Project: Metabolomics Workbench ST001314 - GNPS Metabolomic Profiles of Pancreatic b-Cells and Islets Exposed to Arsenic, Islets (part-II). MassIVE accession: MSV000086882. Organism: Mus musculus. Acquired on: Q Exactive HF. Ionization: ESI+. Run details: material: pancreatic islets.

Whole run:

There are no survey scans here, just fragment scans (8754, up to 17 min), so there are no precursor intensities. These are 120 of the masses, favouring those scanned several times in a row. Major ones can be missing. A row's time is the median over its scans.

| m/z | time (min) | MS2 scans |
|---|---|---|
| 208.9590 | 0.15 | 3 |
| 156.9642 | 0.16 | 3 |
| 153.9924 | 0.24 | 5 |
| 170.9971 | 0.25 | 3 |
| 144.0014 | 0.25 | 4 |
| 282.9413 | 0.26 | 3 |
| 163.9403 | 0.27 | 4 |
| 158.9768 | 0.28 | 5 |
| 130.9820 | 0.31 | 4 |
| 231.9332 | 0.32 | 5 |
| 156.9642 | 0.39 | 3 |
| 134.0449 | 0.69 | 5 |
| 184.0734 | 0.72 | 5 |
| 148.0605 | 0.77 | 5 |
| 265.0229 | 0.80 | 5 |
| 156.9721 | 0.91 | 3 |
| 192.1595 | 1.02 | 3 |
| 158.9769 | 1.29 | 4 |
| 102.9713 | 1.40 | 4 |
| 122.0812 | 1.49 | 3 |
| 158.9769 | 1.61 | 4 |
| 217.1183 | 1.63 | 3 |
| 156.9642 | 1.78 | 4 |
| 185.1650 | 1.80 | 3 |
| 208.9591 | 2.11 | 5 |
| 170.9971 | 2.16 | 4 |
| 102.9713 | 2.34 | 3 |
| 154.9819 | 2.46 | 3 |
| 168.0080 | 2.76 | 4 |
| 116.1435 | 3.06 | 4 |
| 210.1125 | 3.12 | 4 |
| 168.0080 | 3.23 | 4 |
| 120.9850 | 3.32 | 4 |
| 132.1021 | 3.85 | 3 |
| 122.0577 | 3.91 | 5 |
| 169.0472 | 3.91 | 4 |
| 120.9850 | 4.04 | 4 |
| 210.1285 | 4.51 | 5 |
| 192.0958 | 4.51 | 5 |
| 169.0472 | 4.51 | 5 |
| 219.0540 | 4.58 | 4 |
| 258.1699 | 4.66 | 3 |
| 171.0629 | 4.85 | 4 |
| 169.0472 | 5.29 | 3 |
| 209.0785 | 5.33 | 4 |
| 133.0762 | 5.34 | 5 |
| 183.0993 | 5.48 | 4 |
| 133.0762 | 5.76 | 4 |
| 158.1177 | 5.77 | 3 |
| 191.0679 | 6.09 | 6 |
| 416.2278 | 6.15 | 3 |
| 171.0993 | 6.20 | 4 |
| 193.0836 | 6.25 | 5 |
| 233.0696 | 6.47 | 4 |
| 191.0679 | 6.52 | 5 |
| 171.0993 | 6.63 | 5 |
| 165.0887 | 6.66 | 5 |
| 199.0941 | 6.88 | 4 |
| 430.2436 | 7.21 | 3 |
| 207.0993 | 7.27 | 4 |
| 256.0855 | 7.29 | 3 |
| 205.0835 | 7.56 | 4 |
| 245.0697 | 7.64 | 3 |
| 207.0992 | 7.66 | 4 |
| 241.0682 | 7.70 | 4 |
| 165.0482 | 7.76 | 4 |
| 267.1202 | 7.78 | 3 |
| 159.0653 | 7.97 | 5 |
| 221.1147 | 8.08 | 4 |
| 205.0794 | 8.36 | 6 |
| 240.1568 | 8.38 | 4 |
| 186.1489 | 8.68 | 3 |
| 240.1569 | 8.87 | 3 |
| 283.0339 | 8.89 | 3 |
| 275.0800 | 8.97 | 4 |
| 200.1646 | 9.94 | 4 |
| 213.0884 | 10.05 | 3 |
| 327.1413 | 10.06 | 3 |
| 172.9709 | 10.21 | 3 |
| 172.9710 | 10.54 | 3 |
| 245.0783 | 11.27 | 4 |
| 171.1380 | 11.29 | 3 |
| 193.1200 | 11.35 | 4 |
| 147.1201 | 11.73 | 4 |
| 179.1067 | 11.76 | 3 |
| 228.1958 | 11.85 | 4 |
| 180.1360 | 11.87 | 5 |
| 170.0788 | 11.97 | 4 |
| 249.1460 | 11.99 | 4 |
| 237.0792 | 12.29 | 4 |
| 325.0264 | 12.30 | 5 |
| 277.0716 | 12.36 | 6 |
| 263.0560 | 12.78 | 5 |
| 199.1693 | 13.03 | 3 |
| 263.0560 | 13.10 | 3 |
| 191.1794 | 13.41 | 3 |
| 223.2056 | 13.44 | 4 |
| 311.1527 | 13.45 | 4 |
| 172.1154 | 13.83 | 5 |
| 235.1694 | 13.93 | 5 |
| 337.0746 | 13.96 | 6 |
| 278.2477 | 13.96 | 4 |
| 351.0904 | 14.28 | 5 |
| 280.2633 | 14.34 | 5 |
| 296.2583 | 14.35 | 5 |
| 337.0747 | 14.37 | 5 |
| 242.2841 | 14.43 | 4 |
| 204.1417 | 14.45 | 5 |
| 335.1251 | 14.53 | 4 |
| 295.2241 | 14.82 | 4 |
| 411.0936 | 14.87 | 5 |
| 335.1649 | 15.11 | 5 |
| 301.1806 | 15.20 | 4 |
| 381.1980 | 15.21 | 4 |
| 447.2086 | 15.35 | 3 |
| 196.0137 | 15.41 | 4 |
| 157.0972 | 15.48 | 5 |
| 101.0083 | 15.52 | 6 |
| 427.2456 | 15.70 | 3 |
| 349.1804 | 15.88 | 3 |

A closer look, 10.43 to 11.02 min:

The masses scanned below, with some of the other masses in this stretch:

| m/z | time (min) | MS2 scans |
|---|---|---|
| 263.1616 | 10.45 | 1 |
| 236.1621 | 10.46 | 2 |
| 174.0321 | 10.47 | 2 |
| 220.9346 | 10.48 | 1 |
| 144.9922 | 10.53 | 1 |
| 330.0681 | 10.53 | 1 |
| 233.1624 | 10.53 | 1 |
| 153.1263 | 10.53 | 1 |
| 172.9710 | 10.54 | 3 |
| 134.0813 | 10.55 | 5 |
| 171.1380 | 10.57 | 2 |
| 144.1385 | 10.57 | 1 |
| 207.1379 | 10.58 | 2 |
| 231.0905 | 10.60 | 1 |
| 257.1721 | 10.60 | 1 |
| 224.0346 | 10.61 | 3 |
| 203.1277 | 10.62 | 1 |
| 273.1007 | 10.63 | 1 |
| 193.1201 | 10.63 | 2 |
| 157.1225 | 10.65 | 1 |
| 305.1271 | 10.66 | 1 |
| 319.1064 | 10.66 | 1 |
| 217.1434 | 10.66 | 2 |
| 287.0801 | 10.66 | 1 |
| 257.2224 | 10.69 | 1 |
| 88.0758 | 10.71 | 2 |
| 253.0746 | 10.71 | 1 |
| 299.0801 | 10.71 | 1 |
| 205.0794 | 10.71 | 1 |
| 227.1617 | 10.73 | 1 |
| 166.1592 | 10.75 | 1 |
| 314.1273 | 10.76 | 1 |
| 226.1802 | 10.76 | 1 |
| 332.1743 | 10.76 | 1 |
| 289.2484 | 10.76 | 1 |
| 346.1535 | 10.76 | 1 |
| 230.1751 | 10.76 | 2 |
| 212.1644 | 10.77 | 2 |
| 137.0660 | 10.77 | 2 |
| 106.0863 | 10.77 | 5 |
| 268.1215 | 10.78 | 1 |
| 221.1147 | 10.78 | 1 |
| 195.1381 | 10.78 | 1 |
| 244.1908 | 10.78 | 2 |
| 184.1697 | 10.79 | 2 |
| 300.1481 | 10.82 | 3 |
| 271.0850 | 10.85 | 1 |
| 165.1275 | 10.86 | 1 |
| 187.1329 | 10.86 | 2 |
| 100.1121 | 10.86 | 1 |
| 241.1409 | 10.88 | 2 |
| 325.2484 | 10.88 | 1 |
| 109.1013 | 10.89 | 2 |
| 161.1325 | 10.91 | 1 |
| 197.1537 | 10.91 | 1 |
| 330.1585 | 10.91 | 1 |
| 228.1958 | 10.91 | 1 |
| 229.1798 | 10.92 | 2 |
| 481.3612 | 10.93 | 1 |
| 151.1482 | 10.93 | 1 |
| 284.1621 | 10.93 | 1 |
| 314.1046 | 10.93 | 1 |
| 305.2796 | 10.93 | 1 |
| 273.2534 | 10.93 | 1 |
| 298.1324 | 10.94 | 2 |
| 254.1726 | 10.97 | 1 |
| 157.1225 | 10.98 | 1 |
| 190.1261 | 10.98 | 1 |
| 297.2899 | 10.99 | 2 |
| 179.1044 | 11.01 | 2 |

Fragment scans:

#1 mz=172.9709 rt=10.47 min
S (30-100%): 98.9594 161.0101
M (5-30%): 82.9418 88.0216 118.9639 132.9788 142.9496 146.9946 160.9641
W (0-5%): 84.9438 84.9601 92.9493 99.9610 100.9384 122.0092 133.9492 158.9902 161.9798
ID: Likely inorganic or metal-containing ion. (p = 0.80)

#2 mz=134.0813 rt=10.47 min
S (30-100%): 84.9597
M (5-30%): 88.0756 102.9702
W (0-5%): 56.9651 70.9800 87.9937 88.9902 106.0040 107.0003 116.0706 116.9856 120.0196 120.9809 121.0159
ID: Best ion formula, uncertain: C5H12NO3+. This ion alone may not settle the call. Much of the strong signal is not assigned to this ion.

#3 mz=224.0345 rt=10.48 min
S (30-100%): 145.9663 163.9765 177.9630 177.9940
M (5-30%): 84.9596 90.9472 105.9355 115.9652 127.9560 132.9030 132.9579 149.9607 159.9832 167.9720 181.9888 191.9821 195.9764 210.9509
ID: Likely inorganic or metal-containing ion. (p = 0.80)

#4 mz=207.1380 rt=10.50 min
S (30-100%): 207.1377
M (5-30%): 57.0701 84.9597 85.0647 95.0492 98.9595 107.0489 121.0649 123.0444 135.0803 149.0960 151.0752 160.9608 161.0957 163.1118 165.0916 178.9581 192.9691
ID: C13H19O2+; most likely C13H18O2 as [M+H]+. No structure assigned. (p = 0.89).
Fragment ions: 207.1377 C13H19O2+ precursor; 165.0916 C10H13O2+ (loss of C3H6); 163.1118 C11H15O+ (loss of C2H4O); 161.0957 C11H13O+ (loss of C2H6O); 151.0752 C9H11O2+ (loss of C4H8); 149.0960 C10H13O+ (loss of C3H6O); 135.0803 C9H11O+ (loss of C4H8O); 123.0444 C7H7O2+ (loss of C6H12); 121.0649 C8H9O+ (loss of C5H10O); 107.0489 C7H7O+ (loss of C6H12O); 95.0492 C6H7O+ (loss of C7H12O); 85.0647 C5H9O+ (loss of C8H10O); 57.0701 C4H9+ (loss of C9H10O2)

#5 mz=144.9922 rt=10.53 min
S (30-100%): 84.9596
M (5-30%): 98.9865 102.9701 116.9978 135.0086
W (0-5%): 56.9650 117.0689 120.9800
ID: Likely inorganic or metal-containing ion. (p = 0.80)

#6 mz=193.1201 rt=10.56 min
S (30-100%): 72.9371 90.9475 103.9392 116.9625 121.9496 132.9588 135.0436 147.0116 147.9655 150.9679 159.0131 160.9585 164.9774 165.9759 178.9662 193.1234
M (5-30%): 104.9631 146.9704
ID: Likely inorganic or metal-containing ion. (p = 0.80)

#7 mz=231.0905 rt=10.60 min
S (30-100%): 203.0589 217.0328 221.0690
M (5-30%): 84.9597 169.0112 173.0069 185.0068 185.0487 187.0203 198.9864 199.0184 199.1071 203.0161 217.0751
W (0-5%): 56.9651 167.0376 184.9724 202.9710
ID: Neutral losses: C2H4 to 203.0589, C2H6O to 185.0487.

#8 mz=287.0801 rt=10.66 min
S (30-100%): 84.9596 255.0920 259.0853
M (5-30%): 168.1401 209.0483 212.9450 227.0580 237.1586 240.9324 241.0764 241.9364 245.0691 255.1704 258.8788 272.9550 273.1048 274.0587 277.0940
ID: Neutral losses: CO to 259.0853, C2H2O to 245.0691, C2H4O2 to 227.0580.

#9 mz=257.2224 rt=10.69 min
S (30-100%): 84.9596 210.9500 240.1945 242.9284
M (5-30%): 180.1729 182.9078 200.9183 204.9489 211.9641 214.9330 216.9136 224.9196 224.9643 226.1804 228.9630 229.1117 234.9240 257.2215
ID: Best ion formula, uncertain: C14H29N2O2+. Much of the strong signal is not assigned to this ion.

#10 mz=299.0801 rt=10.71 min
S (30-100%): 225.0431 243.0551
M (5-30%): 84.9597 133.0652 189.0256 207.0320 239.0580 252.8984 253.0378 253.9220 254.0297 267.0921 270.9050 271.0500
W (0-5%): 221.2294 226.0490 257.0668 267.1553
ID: Likely siloxane background ion. (p = 0.95)

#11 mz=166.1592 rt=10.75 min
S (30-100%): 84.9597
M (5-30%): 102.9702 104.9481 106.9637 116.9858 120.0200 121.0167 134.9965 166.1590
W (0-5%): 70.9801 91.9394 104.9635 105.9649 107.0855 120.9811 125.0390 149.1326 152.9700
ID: The ion is C11H20N+. May be an in-source fragment. Much of the strong signal is not assigned to this ion.

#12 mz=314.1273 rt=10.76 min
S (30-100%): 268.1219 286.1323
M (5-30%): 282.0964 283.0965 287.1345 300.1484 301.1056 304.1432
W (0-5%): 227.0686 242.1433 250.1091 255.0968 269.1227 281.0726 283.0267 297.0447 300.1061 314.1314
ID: Neutral losses: CO to 286.1323, CH2O2 to 268.1219.

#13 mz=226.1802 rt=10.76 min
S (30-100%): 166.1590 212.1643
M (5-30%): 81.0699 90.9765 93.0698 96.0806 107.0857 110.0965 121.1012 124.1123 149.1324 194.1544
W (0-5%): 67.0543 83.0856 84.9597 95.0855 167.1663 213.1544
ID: C13H24NO2+; most likely C13H23NO2 as [M+H]+. No structure assigned. (p = 0.73).
Chance of each structure for C13H23NO2 [M+H]+: methyl 11-cyanoundecanoate, COC(=O)CCCCCCCCCCC#N 16%; something else 84%
Fragment ions: 212.1643 C12H22NO2+ (loss of CH2); 194.1544 C12H20NO+ (loss of CH4O); 166.1590 C11H20N+ (loss of C2H4O2); 149.1324 C11H17+ (loss of C2H7NO2); 124.1123 C8H14N+ (loss of C5H10O2); 121.1012 C9H13+ (loss of C4H11NO2); 110.0965 C7H12N+ (loss of C6H12O2); 107.0857 C8H11+ (loss of C5H13NO2); 96.0806 C6H10N+ (loss of C7H14O2); 93.0698 C7H9+ (loss of C6H15NO2); 83.0856 C6H11+ (loss of C7H13NO2); 81.0699 C6H9+ (loss of C7H15NO2)

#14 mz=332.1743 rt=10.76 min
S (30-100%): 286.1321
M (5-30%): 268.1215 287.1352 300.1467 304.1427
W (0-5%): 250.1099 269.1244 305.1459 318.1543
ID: Neutral losses: C2H4 to 304.1427, CH4O to 300.1467, C2H6O to 286.1321.

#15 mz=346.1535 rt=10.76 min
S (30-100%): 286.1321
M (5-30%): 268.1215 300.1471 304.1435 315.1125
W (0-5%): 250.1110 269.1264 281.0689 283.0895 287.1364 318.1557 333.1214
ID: Neutral losses: C2H2O to 304.1435, C2H4O2 to 286.1321.

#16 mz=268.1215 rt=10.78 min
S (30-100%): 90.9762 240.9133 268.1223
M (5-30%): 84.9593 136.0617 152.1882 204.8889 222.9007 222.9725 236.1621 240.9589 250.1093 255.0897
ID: Best ion formula, uncertain: C10H22NO5S+. This spectrum alone may not be enough to confirm it.

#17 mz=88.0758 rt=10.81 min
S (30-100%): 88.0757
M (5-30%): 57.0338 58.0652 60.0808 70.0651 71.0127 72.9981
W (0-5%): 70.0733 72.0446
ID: The ion is C4H10NO+. (p = 1.00).
Fragment ions: 88.0757 C4H10NO+ precursor; 72.0446 C3H6NO+ (loss of CH4); 70.0651 C4H8N+ (loss of H2O); 60.0808 C3H10N+ (loss of CO); 58.0652 C3H8N+ (loss of CH2O); 57.0338 C3H5O+ (loss of CH5N)

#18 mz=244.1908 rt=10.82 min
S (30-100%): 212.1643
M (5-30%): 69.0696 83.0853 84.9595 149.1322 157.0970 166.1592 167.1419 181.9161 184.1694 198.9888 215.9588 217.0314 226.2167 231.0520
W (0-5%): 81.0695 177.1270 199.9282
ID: C13H26NO3+; most likely C13H25NO3 as [M+H]+. No structure assigned. (p = 0.94).
Fragment ions: 212.1643 C12H22NO2+ (loss of CH4O); 184.1694 C11H22NO+ (loss of C2H4O2); 177.1270 C12H17O+; 167.1419 C11H19O+ (loss of C2H7NO2); 166.1592 C11H20N+ (loss of C2H6O3); 149.1322 C11H17+; 83.0853 C6H11+ (loss of C7H15NO3); 81.0695 C6H9+ (loss of C7H17NO3); 69.0696 C5H9+ (loss of C8H17NO3)

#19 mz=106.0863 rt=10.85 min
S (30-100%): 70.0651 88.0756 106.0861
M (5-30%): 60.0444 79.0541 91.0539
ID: C4H11NO2, seen as [M+H]+; assigned to Diethanolamine, OCCNCCO. (p = 0.92). Class: Organonitrogen compounds.
Chance of each structure for C4H11NO2 [M+H]+: Diethanolamine, OCCNCCO 92%; something else 8%
Fragment ions: 106.0861 C4H12NO2+ precursor; 88.0756 C4H10NO+ (loss of H2O); 70.0651 C4H8N+ (loss of 2 H2O); 60.0444 C2H6NO+ (loss of C2H6O)

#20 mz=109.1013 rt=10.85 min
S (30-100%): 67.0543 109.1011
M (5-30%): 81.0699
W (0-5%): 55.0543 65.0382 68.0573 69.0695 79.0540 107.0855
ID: The ion is C8H13+. (p = 1.00).
Fragment ions: 109.1011 C8H13+ precursor; 81.0699 C6H9+ (loss of C2H4); 79.0540 C6H7+ (loss of C2H6); 67.0543 C5H7+ (loss of C3H6); 55.0543 C4H7+ (loss of C4H6)

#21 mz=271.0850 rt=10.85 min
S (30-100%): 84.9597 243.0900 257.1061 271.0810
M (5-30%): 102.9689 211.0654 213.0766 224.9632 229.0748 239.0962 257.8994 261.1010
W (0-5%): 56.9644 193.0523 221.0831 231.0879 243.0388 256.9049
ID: Probably not a sample metabolite as such: calcium adduct ion, CaC11H19O5+. (p = 0.52)

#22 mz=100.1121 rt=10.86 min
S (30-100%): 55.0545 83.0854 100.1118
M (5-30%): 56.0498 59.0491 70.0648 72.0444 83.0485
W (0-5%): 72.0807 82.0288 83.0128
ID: The ion is C6H14N+. (p = 1.00). Class: Organonitrogen compounds.
Fragment ions: 100.1118 C6H14N+ precursor; 83.0854 C6H11+ (loss of NH3); 72.0807 C4H10N+ (loss of C2H4); 70.0648 C4H8N+ (loss of C2H6); 56.0498 C3H6N+ (loss of C3H8); 55.0545 C4H7+ (loss of C2H7N)

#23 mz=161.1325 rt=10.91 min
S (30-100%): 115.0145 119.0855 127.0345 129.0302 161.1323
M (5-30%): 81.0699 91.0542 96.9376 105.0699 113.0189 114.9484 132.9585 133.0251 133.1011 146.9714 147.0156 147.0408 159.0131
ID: Best ion formula, uncertain: C12H17+. A better scan would help confirm this. Much of the strong signal is not assigned to this ion.

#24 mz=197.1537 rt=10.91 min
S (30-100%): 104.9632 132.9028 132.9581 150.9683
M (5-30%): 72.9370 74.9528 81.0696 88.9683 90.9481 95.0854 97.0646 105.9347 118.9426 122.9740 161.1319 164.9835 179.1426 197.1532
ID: Best ion formula, uncertain: C12H21O2+. May be an in-source fragment. Much of the strong signal is not assigned to this ion.

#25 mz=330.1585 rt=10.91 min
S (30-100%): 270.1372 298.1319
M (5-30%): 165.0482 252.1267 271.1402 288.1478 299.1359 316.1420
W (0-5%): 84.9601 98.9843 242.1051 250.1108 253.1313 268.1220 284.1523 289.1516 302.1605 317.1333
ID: Neutral losses: CH4O to 298.1319, C2H2O to 288.1478, C2H4O2 to 270.1372.

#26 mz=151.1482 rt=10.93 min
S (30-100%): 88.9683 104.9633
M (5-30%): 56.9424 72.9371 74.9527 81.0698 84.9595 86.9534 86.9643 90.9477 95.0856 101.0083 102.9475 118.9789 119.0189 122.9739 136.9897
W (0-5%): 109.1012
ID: Best ion formula, uncertain: C11H19+. This ion alone may not settle the call. Much of the strong signal is not assigned to this ion.

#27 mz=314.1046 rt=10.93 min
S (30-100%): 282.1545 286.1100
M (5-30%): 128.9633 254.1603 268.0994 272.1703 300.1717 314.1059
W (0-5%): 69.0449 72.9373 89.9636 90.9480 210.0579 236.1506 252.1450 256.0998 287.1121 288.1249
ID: Neutral losses: CO to 286.1100, CH2O2 to 268.0994.

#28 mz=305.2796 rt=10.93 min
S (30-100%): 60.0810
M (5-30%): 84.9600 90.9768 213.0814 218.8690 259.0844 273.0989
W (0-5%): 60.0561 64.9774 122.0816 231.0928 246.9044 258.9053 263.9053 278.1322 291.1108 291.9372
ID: Candidate ion formulas, none certain: C16H37N2O3+ 0.11.

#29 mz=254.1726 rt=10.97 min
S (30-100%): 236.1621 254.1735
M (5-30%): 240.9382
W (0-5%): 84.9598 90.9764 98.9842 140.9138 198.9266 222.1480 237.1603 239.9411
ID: Best ion formula, uncertain: C12H25NNaO3+. (p = 0.58).
Chance of each structure for C12H25NO3 [M+Na]+: CCCCCCCCNC(C(=O)O)C(C)O 15%; 3-hydroxy-2-(nonylamino)propanoic acid, CCCCCCCCCNC(CO)C(=O)O 13%; CCCCCCCC(C)NC(CO)C(=O)O 5%; 2-amino-3-hydroxydodecanoic acid, CCCCCCCCCC(O)C(N)C(=O)O 3%; something else 64%
Fragment ions: 254.1735 C12H25NNaO3+ precursor; 236.1621 C12H23NNaO2+ (loss of H2O)

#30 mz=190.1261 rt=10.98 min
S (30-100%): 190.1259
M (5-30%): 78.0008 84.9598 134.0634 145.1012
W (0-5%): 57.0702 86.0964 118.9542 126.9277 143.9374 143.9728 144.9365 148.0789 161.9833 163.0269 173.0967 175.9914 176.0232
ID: Best ion formula, uncertain: C9H20NOS+. (p = 0.82).
Fragment ions: 190.1259 C9H20NOS+ precursor; 148.0789 C6H14NOS+ (loss of C3H6); 134.0634 C5H12NOS+ (loss of C4H8); 86.0964 C5H12N+ (loss of C4H8OS); 78.0008 CH4NOS+ (loss of C8H16); 57.0702 C4H9+ (loss of C5H11NOS)

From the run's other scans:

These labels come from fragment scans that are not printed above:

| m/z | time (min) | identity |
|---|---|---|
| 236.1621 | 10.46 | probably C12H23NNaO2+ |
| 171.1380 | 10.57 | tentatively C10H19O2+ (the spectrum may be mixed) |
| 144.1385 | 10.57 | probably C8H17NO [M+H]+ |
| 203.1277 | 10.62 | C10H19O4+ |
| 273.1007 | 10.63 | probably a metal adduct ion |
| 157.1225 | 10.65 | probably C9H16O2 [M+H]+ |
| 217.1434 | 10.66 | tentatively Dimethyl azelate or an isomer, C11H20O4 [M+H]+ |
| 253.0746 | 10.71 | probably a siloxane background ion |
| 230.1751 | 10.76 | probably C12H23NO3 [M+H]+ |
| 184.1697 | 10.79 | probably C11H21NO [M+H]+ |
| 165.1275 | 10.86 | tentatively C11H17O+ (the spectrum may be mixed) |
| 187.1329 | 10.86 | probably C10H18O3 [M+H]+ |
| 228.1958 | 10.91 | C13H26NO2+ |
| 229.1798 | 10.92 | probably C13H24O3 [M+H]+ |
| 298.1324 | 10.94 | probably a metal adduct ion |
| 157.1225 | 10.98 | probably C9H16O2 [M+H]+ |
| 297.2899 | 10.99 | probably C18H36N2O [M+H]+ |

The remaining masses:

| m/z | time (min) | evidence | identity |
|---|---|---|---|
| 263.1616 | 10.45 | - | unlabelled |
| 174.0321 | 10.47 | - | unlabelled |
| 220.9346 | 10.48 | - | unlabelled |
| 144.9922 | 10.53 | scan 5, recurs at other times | probably an inorganic or metal-containing ion (perhaps background, or a peak's tail) |
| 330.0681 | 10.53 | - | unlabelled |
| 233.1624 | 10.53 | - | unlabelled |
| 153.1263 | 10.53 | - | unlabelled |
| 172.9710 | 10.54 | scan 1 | probably an inorganic or metal-containing ion |
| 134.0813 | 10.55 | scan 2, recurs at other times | tentatively C5H12NO3+ (the spectrum may be mixed) (perhaps background, or a peak's tail) |
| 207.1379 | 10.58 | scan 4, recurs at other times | probably C13H18O2 [M+H]+ (perhaps background, or a peak's tail) |
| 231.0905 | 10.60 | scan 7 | unlabelled |
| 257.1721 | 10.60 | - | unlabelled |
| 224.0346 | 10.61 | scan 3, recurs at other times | probably an inorganic or metal-containing ion (perhaps background, or a peak's tail) |
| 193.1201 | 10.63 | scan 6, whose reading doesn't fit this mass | unlabelled |
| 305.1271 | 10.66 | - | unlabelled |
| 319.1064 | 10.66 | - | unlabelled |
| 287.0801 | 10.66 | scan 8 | unlabelled |
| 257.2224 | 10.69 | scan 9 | tentatively C14H29N2O2+ (the spectrum may be mixed) |
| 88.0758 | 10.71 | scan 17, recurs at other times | C4H10NO+ (perhaps background, or a peak's tail) |
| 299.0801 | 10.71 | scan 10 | probably a siloxane background ion |
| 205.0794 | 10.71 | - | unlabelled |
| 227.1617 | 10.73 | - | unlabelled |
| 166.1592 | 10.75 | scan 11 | probably C11H20N+ (the spectrum may be mixed) |
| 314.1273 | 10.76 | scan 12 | unlabelled |
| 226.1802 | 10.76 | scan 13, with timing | probably [M+H-H2O]+ of the molecule that gives 244.1908 (C13H25NO3) |
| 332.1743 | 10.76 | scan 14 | unlabelled |
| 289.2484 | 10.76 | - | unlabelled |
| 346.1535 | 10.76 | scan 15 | unlabelled |
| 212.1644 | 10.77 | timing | probably [M+H-H2O]+ of the molecule that gives 230.1751 (C12H23NO3) |
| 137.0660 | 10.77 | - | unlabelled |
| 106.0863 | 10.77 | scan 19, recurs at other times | Diethanolamine, C4H11NO2 [M+H]+, usually a lab contaminant (perhaps background, or a peak's tail) |
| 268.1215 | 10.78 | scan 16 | tentatively C10H22NO5S+ |
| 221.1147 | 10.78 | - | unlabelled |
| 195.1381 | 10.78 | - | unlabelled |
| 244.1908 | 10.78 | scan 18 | probably C13H25NO3 [M+H]+ |
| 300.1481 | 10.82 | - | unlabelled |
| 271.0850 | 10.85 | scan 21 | probably a calcium adduct ion |
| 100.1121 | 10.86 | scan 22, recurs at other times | C6H14N+ (perhaps background, or a peak's tail) |
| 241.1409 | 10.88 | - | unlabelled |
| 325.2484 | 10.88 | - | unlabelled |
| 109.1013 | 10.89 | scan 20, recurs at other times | C8H13+ (perhaps background, or a peak's tail) |
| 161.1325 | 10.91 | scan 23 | tentatively C12H17+ (the spectrum may be mixed) |
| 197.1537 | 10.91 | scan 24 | tentatively C12H21O2+ (the spectrum may be mixed) |
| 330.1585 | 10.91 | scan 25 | unlabelled |
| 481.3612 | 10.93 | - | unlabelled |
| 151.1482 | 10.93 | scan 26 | tentatively C11H19+ (the spectrum may be mixed) |
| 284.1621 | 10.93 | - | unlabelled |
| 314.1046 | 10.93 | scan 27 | unlabelled |
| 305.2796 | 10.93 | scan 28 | unlabelled |
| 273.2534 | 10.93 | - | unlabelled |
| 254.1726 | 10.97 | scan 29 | tentatively C12H25NNaO3+ |
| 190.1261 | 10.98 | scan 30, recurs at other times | tentatively C9H20NOS+ (perhaps background, or a peak's tail) |
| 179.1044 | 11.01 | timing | probably [M+Na]+ of the molecule that gives 157.1225 (C9H16O2) |

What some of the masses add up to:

- At 10.76 min, 2 masses probably come from one molecule, C12H23NO3: 230.1751 [M+H]+ and 212.1644 [M+H-H2O]+.
- At 10.78 min, 2 masses probably come from one molecule, C13H25NO3: 244.1908 [M+H]+ and 226.1802 [M+H-H2O]+.
- At 10.98 min, 2 masses probably come from one molecule, C9H16O2: 157.1225 [M+H]+ and 179.1044 [M+Na]+.